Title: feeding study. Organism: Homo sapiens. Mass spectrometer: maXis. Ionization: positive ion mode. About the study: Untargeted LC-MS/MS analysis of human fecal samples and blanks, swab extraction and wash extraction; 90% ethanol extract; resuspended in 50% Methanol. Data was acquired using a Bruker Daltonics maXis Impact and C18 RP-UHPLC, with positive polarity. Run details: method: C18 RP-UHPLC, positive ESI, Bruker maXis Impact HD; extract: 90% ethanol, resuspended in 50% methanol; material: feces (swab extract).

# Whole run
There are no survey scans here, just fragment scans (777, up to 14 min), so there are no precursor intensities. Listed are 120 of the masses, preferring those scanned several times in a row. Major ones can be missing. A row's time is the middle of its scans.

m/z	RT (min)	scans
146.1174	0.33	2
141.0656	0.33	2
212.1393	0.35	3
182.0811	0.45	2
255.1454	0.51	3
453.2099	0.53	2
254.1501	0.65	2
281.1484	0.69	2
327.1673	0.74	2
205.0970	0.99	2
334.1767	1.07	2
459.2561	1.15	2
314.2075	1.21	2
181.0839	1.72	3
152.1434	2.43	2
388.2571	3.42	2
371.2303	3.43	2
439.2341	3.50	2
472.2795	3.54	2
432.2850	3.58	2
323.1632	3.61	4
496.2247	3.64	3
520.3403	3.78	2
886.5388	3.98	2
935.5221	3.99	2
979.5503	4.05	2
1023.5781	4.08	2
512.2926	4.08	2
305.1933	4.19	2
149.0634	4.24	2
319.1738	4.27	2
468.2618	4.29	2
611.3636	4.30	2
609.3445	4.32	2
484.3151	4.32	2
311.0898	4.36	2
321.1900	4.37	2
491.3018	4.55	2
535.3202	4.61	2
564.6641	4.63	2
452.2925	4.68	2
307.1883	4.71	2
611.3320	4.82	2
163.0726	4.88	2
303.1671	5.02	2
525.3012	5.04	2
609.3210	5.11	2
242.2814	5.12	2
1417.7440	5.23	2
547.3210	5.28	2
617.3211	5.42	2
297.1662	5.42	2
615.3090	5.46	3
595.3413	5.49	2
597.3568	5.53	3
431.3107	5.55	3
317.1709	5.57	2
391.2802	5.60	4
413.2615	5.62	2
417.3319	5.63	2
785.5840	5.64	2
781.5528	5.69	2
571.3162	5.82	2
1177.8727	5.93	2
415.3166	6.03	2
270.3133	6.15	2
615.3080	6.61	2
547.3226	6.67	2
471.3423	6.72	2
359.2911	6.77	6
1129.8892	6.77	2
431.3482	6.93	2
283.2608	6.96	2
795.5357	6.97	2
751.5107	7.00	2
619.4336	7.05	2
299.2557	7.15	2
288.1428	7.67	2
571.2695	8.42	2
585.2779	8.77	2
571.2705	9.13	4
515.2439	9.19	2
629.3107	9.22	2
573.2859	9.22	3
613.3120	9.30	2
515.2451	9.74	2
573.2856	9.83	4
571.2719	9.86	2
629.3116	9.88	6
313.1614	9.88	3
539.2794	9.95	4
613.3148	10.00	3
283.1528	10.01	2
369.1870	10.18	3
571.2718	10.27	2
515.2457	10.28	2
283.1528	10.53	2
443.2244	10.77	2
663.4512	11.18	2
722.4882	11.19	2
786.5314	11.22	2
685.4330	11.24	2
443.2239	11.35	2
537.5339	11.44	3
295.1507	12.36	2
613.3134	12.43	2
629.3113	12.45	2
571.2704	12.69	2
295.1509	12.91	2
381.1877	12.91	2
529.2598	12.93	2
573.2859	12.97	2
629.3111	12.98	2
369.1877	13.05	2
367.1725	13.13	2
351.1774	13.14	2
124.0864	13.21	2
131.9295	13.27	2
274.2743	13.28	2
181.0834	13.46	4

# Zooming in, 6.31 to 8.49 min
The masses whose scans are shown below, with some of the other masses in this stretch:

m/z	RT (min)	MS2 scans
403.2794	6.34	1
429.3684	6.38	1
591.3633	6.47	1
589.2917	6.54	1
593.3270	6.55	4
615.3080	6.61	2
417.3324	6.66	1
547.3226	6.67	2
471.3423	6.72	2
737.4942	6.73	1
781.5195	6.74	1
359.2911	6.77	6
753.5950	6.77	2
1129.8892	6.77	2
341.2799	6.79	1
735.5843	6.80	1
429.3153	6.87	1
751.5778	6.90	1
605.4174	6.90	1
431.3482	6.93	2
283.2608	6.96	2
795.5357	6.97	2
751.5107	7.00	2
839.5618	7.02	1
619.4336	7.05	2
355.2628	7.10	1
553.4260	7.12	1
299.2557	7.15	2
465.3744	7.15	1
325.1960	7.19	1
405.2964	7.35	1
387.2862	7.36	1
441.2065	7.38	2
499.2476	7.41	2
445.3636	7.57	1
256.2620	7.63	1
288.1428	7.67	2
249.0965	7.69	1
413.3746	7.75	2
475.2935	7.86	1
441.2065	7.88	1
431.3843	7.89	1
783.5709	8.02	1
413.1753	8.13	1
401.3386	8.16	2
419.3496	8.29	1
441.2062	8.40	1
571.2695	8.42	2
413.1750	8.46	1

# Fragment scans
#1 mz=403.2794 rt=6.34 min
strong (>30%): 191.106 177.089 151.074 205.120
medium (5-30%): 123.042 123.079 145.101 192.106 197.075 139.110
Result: No annotation.

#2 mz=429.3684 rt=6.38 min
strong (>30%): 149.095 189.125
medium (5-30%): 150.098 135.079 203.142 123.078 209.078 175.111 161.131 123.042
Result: Best ion formula, uncertain: C29H49O2+. A better scan would help confirm this.
Possible structures for C29H48O2 [M+H]+ (probability): CC(C)=CCCC(C)CCCC(C)CCCC1(C)CCc2c(C)c(O)c(C)c(C)c2O1, p=6%; Cc1cc(C)c2c(c1C)OC(C)(CCCC(C)CCCC(C)CCCC1(C)CO1)CC2 (in silico), p=4%; none of these, p=90%

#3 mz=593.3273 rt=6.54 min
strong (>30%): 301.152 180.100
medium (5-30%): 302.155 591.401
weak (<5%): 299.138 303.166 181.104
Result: Assigned product ions: 303.166 C12H23N4O5+, 299.138 C17H19N2O3+. C33H45N4O6+; most likely C33H44N4O6 as [M+H]+. No structure assigned. Class: Tetrapyrroles and derivatives.

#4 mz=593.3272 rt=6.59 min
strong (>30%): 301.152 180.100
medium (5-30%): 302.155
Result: The ion is C33H45N4O6+. Class: Tetrapyrroles and derivatives.

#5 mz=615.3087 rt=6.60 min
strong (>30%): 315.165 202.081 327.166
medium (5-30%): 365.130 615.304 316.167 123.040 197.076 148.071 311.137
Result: Elutes with scan 3, and together they fit one molecule, C33H44N4O6, as [M+H]+ there and [M+Na]+ here. That would make the ion C33H44N4NaO6+.
Possible structures for C33H44N4O6 [M+Na]+ (probability): Urobilinogen, CCC1=C(C)C(Cc2[nH]c(Cc3[nH]c(CC4NC(=O)C(C)=C4CC)c(C)c3CCC(=O)O)c(CCC(=O)O)c2C)NC1=O, p=28%; CCC1=C(C)C(Cc2[nH]c(Cc3[nH]c(CC4NC(=O)C(CC)=C4C)c(C)c3CCC(=O)O)c(CCC(=O)O)c2C)NC1=O, p=4%; none of these, p=68%

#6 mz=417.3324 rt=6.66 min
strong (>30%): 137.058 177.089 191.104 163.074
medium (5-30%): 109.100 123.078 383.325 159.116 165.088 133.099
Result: Assigned product ions: 191.104 C12H15O2+, 177.089 C11H13O2+, 163.074 C10H11O2+, 109.100 C8H13+. Best ion formula, uncertain: C27H45O3+.
Possible structures for C27H44O3 [M+H]+ (probability): Secalciferol, C=C1CCC(O)CC1=CC=C1CCCC2(C)C1CCC2C(C)CCC(O)C(C)(C)O, p=7%; Calcitriol, C=C1C(=CC=C2CCCC3(C)C2CCC3C(C)CCCC(C)(C)O)CC(O)CC1O, p=3%; none of these, p=90%

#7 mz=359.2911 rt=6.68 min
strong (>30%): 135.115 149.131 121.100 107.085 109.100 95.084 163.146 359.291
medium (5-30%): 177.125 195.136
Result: Peaks explained: 149.131 C11H17+, 135.115 C10H15+, 121.100 C9H13+, 109.100 C8H13+, 107.085 C8H11+, 95.084 C7H11+. The ion is best explained as C24H39O2+.

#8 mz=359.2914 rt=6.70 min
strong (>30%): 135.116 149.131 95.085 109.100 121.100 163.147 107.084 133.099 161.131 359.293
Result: The ion is best explained as C24H39O2+.

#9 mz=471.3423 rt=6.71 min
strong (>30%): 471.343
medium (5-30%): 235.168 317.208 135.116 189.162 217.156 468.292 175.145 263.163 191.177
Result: Tentative: enoxolone (C30H46O4, [M+H]+), CC1(C(=O)O)CCC2(C)CCC3(C)C(=CC(=O)C4C5(C)CCC(O)C(C)(C)C5CCC43C)C2C1, or a close isomer. Alternative with the same formula: CC1(C(=O)O)CCC2(C)CCC3(C)C(=C2C1)CC(=O)C1C2(C)CCC(O)C(C)(C)C2CCC13C. Belongs to Prenol lipids.

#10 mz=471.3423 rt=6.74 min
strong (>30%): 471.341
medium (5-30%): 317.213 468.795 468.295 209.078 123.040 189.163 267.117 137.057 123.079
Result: The ion is C30H47O4+. A better scan would help confirm this.

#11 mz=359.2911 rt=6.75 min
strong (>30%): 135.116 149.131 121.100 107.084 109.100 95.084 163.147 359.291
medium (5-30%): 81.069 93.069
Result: Fragments: 149.131 C11H17+, 135.116 C10H15+, 121.100 C9H13+, 107.084 C8H11+. The ion is C24H39O2+. Class: Steroids and steroid derivatives.

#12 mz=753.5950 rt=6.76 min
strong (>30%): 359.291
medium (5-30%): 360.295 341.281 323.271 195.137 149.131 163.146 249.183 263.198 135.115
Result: The ion is C48H81O6+. A better scan would help confirm this.

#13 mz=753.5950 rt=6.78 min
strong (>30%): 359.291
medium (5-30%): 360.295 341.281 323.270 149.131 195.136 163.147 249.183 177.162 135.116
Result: The ion is C48H81O6+. Class: Steroids and steroid derivatives.

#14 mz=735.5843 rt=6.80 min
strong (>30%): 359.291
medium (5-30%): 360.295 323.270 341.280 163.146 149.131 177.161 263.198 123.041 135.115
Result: Best ion formula, uncertain: C48H79O5+. Another ion of the same compound would help confirm this.

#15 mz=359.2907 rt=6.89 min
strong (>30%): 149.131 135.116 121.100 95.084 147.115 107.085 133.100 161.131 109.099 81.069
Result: Peaks explained: 149.131 C11H17+, 135.116 C10H15+, 121.100 C9H13+, 95.084 C7H11+. [M+H-H2O]+ of C24H40O3; probably Lithocholic acid, CC(CCC(=O)O)C1CCC2C3CCC4CC(O)CCC4(C)C3CCC12C or a near isomer. Class: Steroids and steroid derivatives.
Possible structures for C24H40O3 [M+H-H2O]+ (probability): Lithocholic acid, CC(CCC(=O)O)C1CCC2C3CCC4CC(O)CCC4(C)C3CCC12C, p=46%; CC(CCC(=O)O)C1CCC2C3CCC4CCCC(O)C4(C)C3CCC12C, p=4%; 7alpha-Hydroxy-5beta-cholan-24-oic Acid, CC(CCC(=O)O)C1CCC2C3C(O)CC4CCCCC4(C)C3CCC12C, p=3%; none of these, p=47%

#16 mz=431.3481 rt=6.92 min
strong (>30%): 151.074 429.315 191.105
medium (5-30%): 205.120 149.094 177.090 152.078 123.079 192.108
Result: Fragment formulas: 205.120 C13H17O2+, 191.105 C12H15O2+, 151.074 C9H11O2+, 149.094 C10H13O+. Best ion formula, uncertain: C28H47O3+. Class: Prenol lipids.
Possible structures for C28H46O3 [M+H]+ (probability): Cc1c(O)cc2c(c1C)OC(C)(CCCC(C)CCCC(C)CCCC(C)C=O)CC2 (in silico), p=13%; Cc1c(O)cc2c(c1C)OC(C)(CCCC(C)CCCC(C)CCC1OC1(C)C)CC2 (in silico), p=4%; none of these, p=83%

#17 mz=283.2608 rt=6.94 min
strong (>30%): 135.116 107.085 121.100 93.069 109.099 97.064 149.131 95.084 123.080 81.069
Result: Fragments: 135.116 C10H15+, 121.100 C9H13+, 107.085 C8H11+. C18H35O2+; most likely C18H34O2 as [M+H]+. No structure assigned.

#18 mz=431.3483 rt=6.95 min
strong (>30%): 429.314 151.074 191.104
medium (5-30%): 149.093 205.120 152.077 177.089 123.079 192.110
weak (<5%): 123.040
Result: Best ion formula, uncertain: C28H47O3+. A better scan would help confirm this.
Possible structures for C28H46O3 [M+H]+ (probability): Cc1c(O)cc2c(c1C)OC(C)(CCCC(C)CCCC(C)CCCC(C)C=O)CC2 (in silico), p=9%; Cc1c(O)cc2c(c1C)OC(C)(CCCC(C)CCCC(C)CCC1OC1(C)C)CC2 (in silico), p=3%; none of these, p=88%

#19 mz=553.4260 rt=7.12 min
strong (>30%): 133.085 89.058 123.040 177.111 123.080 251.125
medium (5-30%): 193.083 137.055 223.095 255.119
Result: Best ion formula, uncertain: C29H61O9+. A better scan would help confirm this.

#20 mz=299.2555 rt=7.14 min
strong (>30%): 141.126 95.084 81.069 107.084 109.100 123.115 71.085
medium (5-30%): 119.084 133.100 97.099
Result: [M+H]+ of C18H34O3; best candidate, uncertain: 10-Oxooctadecanoic acid, CCCCCCCCC(=O)CCCCCCCCC(=O)O. Class: Fatty Acyls.
Possible structures for C18H34O3 [M+H]+ (probability): 10-Oxooctadecanoic acid, CCCCCCCCC(=O)CCCCCCCCC(=O)O, p=64%; none of these, p=36%

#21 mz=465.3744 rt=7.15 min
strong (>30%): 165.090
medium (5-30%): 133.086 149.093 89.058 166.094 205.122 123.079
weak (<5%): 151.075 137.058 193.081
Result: Best ion formula, uncertain: C25H53O7+. A better scan would help confirm this.
Possible structures for C25H52O7 [M+H]+ (probability): CCCCCCCCCCCCCOCCOCCOCCOCCOCCOCCO, p=31%; CC(C)CCCCCCCCCCOCCOCCOCCOCCOCCOCCO, p=3%; none of these, p=66%

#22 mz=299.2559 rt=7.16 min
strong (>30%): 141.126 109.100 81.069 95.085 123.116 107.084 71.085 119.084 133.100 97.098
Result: [M+H]+ of C18H34O3; best candidate, uncertain: 10-Oxooctadecanoic acid, CCCCCCCCC(=O)CCCCCCCCC(=O)O. Class: Fatty Acyls.
Possible structures for C18H34O3 [M+H]+ (probability): 10-Oxooctadecanoic acid, CCCCCCCCC(=O)CCCCCCCCC(=O)O, p=63%; none of these, p=37%

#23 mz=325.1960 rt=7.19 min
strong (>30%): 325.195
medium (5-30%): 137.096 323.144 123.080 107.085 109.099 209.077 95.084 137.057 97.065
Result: No annotation.

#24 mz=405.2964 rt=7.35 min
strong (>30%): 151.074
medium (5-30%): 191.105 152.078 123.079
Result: Tentatively 11'-Carboxy-gamma-chromanol, Cc1c(O)cc2c(c1C)OC(C)(CCCC(C)CCCC(C)CCC(=O)O)CC2 or a related isomer (C25H40O4, [M+H]+). Class: Prenol lipids.
Possible structures for C25H40O4 [M+H]+ (probability): 11'-Carboxy-gamma-chromanol, Cc1c(O)cc2c(c1C)OC(C)(CCCC(C)CCCC(C)CCC(=O)O)CC2, p=42%; none of these, p=58%

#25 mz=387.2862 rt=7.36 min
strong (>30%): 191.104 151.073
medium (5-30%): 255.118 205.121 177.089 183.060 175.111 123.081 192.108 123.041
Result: Best ion formula, uncertain: C25H39O3+. A better scan would help confirm this.
Possible structures (probability): 11'-Carboxy-gamma-chromanol, Cc1c(O)cc2c(c1C)OC(C)(CCCC(C)CCCC(C)CCC(=O)O)CC2 as [M+H-H2O]+, p=8%; CCCCCCCC=CCC1(C)CCc2c(C)c(OC(C)=O)c(C)c(C)c2O1 as [M+H]+, p=7%; CC(=O)C(C)CCCC(C)=CCCC1(C)CCc2c(C)c(O)c(C)c(C)c2O1 as [M+H]+, p=4%; none of these, p=81%

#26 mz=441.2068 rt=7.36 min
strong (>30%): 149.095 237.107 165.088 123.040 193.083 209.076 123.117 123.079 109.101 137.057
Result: Small ions: 123.117 C9H15+. Tentative formulas, best first: C17H33N2O11+, score 0.23.

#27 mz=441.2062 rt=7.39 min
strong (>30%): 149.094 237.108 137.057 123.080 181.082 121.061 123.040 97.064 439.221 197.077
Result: Not annotated.

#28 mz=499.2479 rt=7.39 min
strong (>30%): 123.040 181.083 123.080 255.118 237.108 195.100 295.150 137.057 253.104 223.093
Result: Best ion formula, uncertain: C23H40NaO10+.

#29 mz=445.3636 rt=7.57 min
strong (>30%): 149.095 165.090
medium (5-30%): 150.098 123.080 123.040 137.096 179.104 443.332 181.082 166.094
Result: Best ion formula, uncertain: C29H49O3+. A better scan would help confirm this.

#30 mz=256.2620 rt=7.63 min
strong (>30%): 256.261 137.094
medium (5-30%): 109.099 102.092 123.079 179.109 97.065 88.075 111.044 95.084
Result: C16H34NO+; most likely C16H33NO as [M+H]+. No structure assigned.

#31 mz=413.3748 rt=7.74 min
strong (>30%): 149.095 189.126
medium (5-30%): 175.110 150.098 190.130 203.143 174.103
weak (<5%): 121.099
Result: Tentatively alpha-Tocopherol, Cc1c(C)c2c(c(C)c1O)CCC(C)(CCCC(C)CCCC(C)CCCC(C)C)O2 or a related isomer (C29H50O2, [M+H-H2O]+). Class: Prenol lipids. A better scan would help confirm this.

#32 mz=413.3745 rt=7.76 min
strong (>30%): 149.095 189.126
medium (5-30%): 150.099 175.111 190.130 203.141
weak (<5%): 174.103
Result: [M+H-H2O]+ of C29H50O2; probably alpha-Tocopherol, Cc1c(C)c2c(c(C)c1O)CCC(C)(CCCC(C)CCCC(C)CCCC(C)C)O2 or a near isomer. Class: Prenol lipids.
Possible structures (probability): alpha-Tocopherol, Cc1c(C)c2c(c(C)c1O)CCC(C)(CCCC(C)CCCC(C)CCCC(C)C)O2 as [M+H-H2O]+, p=30%; 2,5,7,8-tetramethyl-2-(4,8,12-trimethyltridecyl)chromene, Cc1cc(C)c2c(c1C)OC(C)(CCCC(C)CCCC(C)CCCC(C)C)C=C2 as [M+H]+ (in silico), p=4%; 2-hexadecyl-2,5,7,8-tetramethyl-3,4-dihydrochromen-6-ol, CCCCCCCCCCCCCCCCC1(C)CCc2c(C)c(O)c(C)c(C)c2O1 as [M+H-H2O]+, p=3%; Cc1cc(C)c2c(c1C)OC(C)(CCCC(C)CCCC(C)CCCC(C)C)C(O)C2 as [M+H-H2O]+, p=3%; Cc1c(C)c2c(c(C)c1O)CC(C)(CCCC(C)CCCC(C)CCCC(C)C)OC2 as [M+H-H2O]+, p=3%; none of these, p=57%

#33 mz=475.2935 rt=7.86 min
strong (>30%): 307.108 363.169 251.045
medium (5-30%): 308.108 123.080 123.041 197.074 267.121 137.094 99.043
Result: C28H44O4P+; most likely C28H43O4P as [M+H]+. No structure assigned. A better scan would help confirm this.
Possible structures for C28H43O4P [M+H]+ (probability): bis(2,4-ditert-butylphenyl) hydrogen phosphate, CC(C)(C)c1ccc(OP(=O)(O)Oc2ccc(C(C)(C)C)cc2C(C)(C)C)c(C(C)(C)C)c1, p=36%; bis(2,6-ditert-butylphenyl) hydrogen phosphate, CC(C)(C)c1cccc(C(C)(C)C)c1OP(=O)(O)Oc1c(C(C)(C)C)cccc1C(C)(C)C, p=5%; bis(4-tert-butylphenyl) 2-ethylhexyl phosphate, CCCCC(CC)COP(=O)(Oc1ccc(C(C)(C)C)cc1)Oc1ccc(C(C)(C)C)cc1, p=3%; CC(C)(C)CC(C)(C)c1ccc(OP(=O)(O)Oc2ccc(C(C)(C)CC(C)(C)C)cc2)cc1, p=3%; none of these, p=53%

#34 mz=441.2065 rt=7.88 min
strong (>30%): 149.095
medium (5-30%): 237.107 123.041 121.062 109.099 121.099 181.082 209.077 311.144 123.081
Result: Best ion formula, uncertain: C20H34NaO9+. A better scan would help confirm this.

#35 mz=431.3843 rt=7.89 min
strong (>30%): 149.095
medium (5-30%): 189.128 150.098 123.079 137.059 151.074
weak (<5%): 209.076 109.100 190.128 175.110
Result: Best ion formula, uncertain: C29H51O2+. This spectrum alone may not be enough to confirm it.

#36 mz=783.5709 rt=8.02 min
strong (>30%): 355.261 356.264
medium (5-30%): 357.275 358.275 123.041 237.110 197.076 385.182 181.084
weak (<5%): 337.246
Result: Tentatively CC(CCC(=O)O)C1CCC2C3C(O)CC4CC(OC(=O)CCC(C)C5CCC6C7C(O)CC8CC(O)CCC8(C)C7CC(O)C56C)CCC4(C)C3CCC12C or a related isomer (C48H78O8, [M+H]+).
Possible structures for C48H78O8 [M+H]+ (probability): CC(CCC(=O)O)C1CCC2C3C(O)CC4CC(OC(=O)CCC(C)C5CCC6C7C(O)CC8CC(O)CCC8(C)C7CC(O)C56C)CCC4(C)C3CCC12C, p=24%; CC(CCC(=O)OC1CCC2(C)C(C1)CC(O)C1C2CC(O)C2(C)C(C(C)CCC(=O)O)CCC12)C1CCC2C3CCC4CC(O)CCC4(C)C3CC(O)C12C, p=12%; CC(CCC(=O)OC1CCC2(C)C(C1)CC(O)C1C2CC(O)C2(C)C(C(C)CCC(=O)O)CCC12)C1CCC2C3C(O)CC4CC(O)CCC4(C)C3CCC12C, p=7%; none of these, p=57%

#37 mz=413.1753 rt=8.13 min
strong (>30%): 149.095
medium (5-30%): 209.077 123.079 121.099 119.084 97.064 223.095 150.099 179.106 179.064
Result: Tentative formulas, best first: C15H29N2O11+, score 0.23.

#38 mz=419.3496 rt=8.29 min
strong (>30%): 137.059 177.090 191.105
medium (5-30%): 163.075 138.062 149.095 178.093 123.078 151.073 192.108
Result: Tentatively Cc1cc(O)cc2c1OC(C)(CCCC(C)CCCC(C)CCCC(C)CO)CC2 or a related isomer (C27H46O3, [M+H]+). Class: Prenol lipids.
Possible structures for C27H46O3 [M+H]+ (probability): Cc1cc(O)cc2c1OC(C)(CCCC(C)CCCC(C)CCCC(C)CO)CC2, p=30%; none of these, p=70%

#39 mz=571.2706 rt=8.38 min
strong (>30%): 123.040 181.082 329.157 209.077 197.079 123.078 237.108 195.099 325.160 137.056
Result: Tentative formulas, best first: C26H44NaO12+, score 0.09.

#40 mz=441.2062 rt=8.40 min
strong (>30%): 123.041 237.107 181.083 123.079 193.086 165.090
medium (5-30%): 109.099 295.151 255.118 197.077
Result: Unknown.

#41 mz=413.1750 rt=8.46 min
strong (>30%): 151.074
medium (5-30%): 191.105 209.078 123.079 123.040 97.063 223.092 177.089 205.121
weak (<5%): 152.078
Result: Tentative formulas, best first: C15H29N2O11+, score 0.11.

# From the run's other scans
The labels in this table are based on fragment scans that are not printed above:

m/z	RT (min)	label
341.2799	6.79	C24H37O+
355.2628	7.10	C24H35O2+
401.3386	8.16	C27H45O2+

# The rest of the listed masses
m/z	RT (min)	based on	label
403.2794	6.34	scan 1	unknown
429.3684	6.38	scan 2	tentatively C29H49O2+
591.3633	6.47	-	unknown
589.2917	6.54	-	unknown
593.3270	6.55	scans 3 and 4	probably C33H44N4O6 [M+H]+
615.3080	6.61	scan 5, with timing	probably [M+Na]+ of the molecule that gives 593.3270 (C33H44N4O6)
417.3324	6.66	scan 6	tentatively C27H45O3+
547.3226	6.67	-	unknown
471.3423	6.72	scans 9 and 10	tentatively enoxolone or an isomer, C30H46O4 [M+H]+
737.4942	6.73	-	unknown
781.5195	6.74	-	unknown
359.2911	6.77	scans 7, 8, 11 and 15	likely Lithocholic acid or an isomer, C24H40O3 [M+H-H2O]+
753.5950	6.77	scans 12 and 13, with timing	probably [2M+H]+ of the molecule that gives 359.2911 (likely Lithocholic acid or an isomer)
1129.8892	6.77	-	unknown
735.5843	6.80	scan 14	tentatively C48H79O5+
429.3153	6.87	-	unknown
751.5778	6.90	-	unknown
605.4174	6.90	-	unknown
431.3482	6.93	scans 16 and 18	tentatively C28H47O3+
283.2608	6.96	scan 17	probably C18H34O2 [M+H]+
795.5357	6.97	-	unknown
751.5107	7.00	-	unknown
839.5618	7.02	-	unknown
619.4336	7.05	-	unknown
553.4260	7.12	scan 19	tentatively C29H61O9+
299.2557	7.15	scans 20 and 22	tentatively 10-Oxooctadecanoic acid, C18H34O3 [M+H]+
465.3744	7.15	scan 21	tentatively C25H53O7+
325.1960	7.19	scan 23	unknown
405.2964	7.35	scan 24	tentatively 11'-Carboxy-gamma-chromanol or an isomer, C25H40O4 [M+H]+
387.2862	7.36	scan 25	tentatively C25H39O3+
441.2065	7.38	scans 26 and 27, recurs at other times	unknown (perhaps background, or a peak's tail)
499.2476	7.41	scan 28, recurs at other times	tentatively C23H40NaO10+ (perhaps background, or a peak's tail)
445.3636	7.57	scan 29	tentatively C29H49O3+
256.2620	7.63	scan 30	probably C16H33NO [M+H]+
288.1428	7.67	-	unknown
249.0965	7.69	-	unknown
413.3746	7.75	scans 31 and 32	likely alpha-Tocopherol or an isomer, C29H50O2 [M+H-H2O]+
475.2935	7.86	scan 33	probably C28H43O4P [M+H]+
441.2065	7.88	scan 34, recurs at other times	tentatively C20H34NaO9+ (perhaps background, or a peak's tail)
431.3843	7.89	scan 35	tentatively C29H51O2+
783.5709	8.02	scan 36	tentatively CC(CCC(=O)O)C1CCC2C3C(O)CC4CC(OC(=O)CCC(C)C5CCC6C7C(O)CC8CC(O)CCC8(C)C7CC(O)C56C)CCC4(C)C3CCC12C or an isomer, C48H78O8 [M+H]+
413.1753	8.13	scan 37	unknown
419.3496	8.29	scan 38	tentatively Cc1cc(O)cc2c1OC(C)(CCCC(C)CCCC(C)CCCC(C)CO)CC2 or an isomer, C27H46O3 [M+H]+
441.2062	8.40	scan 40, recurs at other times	unknown (perhaps background, or a peak's tail)
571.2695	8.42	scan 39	unknown
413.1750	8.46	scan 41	unknown

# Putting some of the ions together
- At 6.55 min, 2 masses probably come from one molecule, C33H44N4O6: 593.3270 [M+H]+ and 615.3080 [M+Na]+.
- At 6.77 min, 2 masses probably come from one molecule, likely Lithocholic acid or an isomer (C24H40O3): 359.2911 [M+H-H2O]+ and 753.5950 [2M+H]+.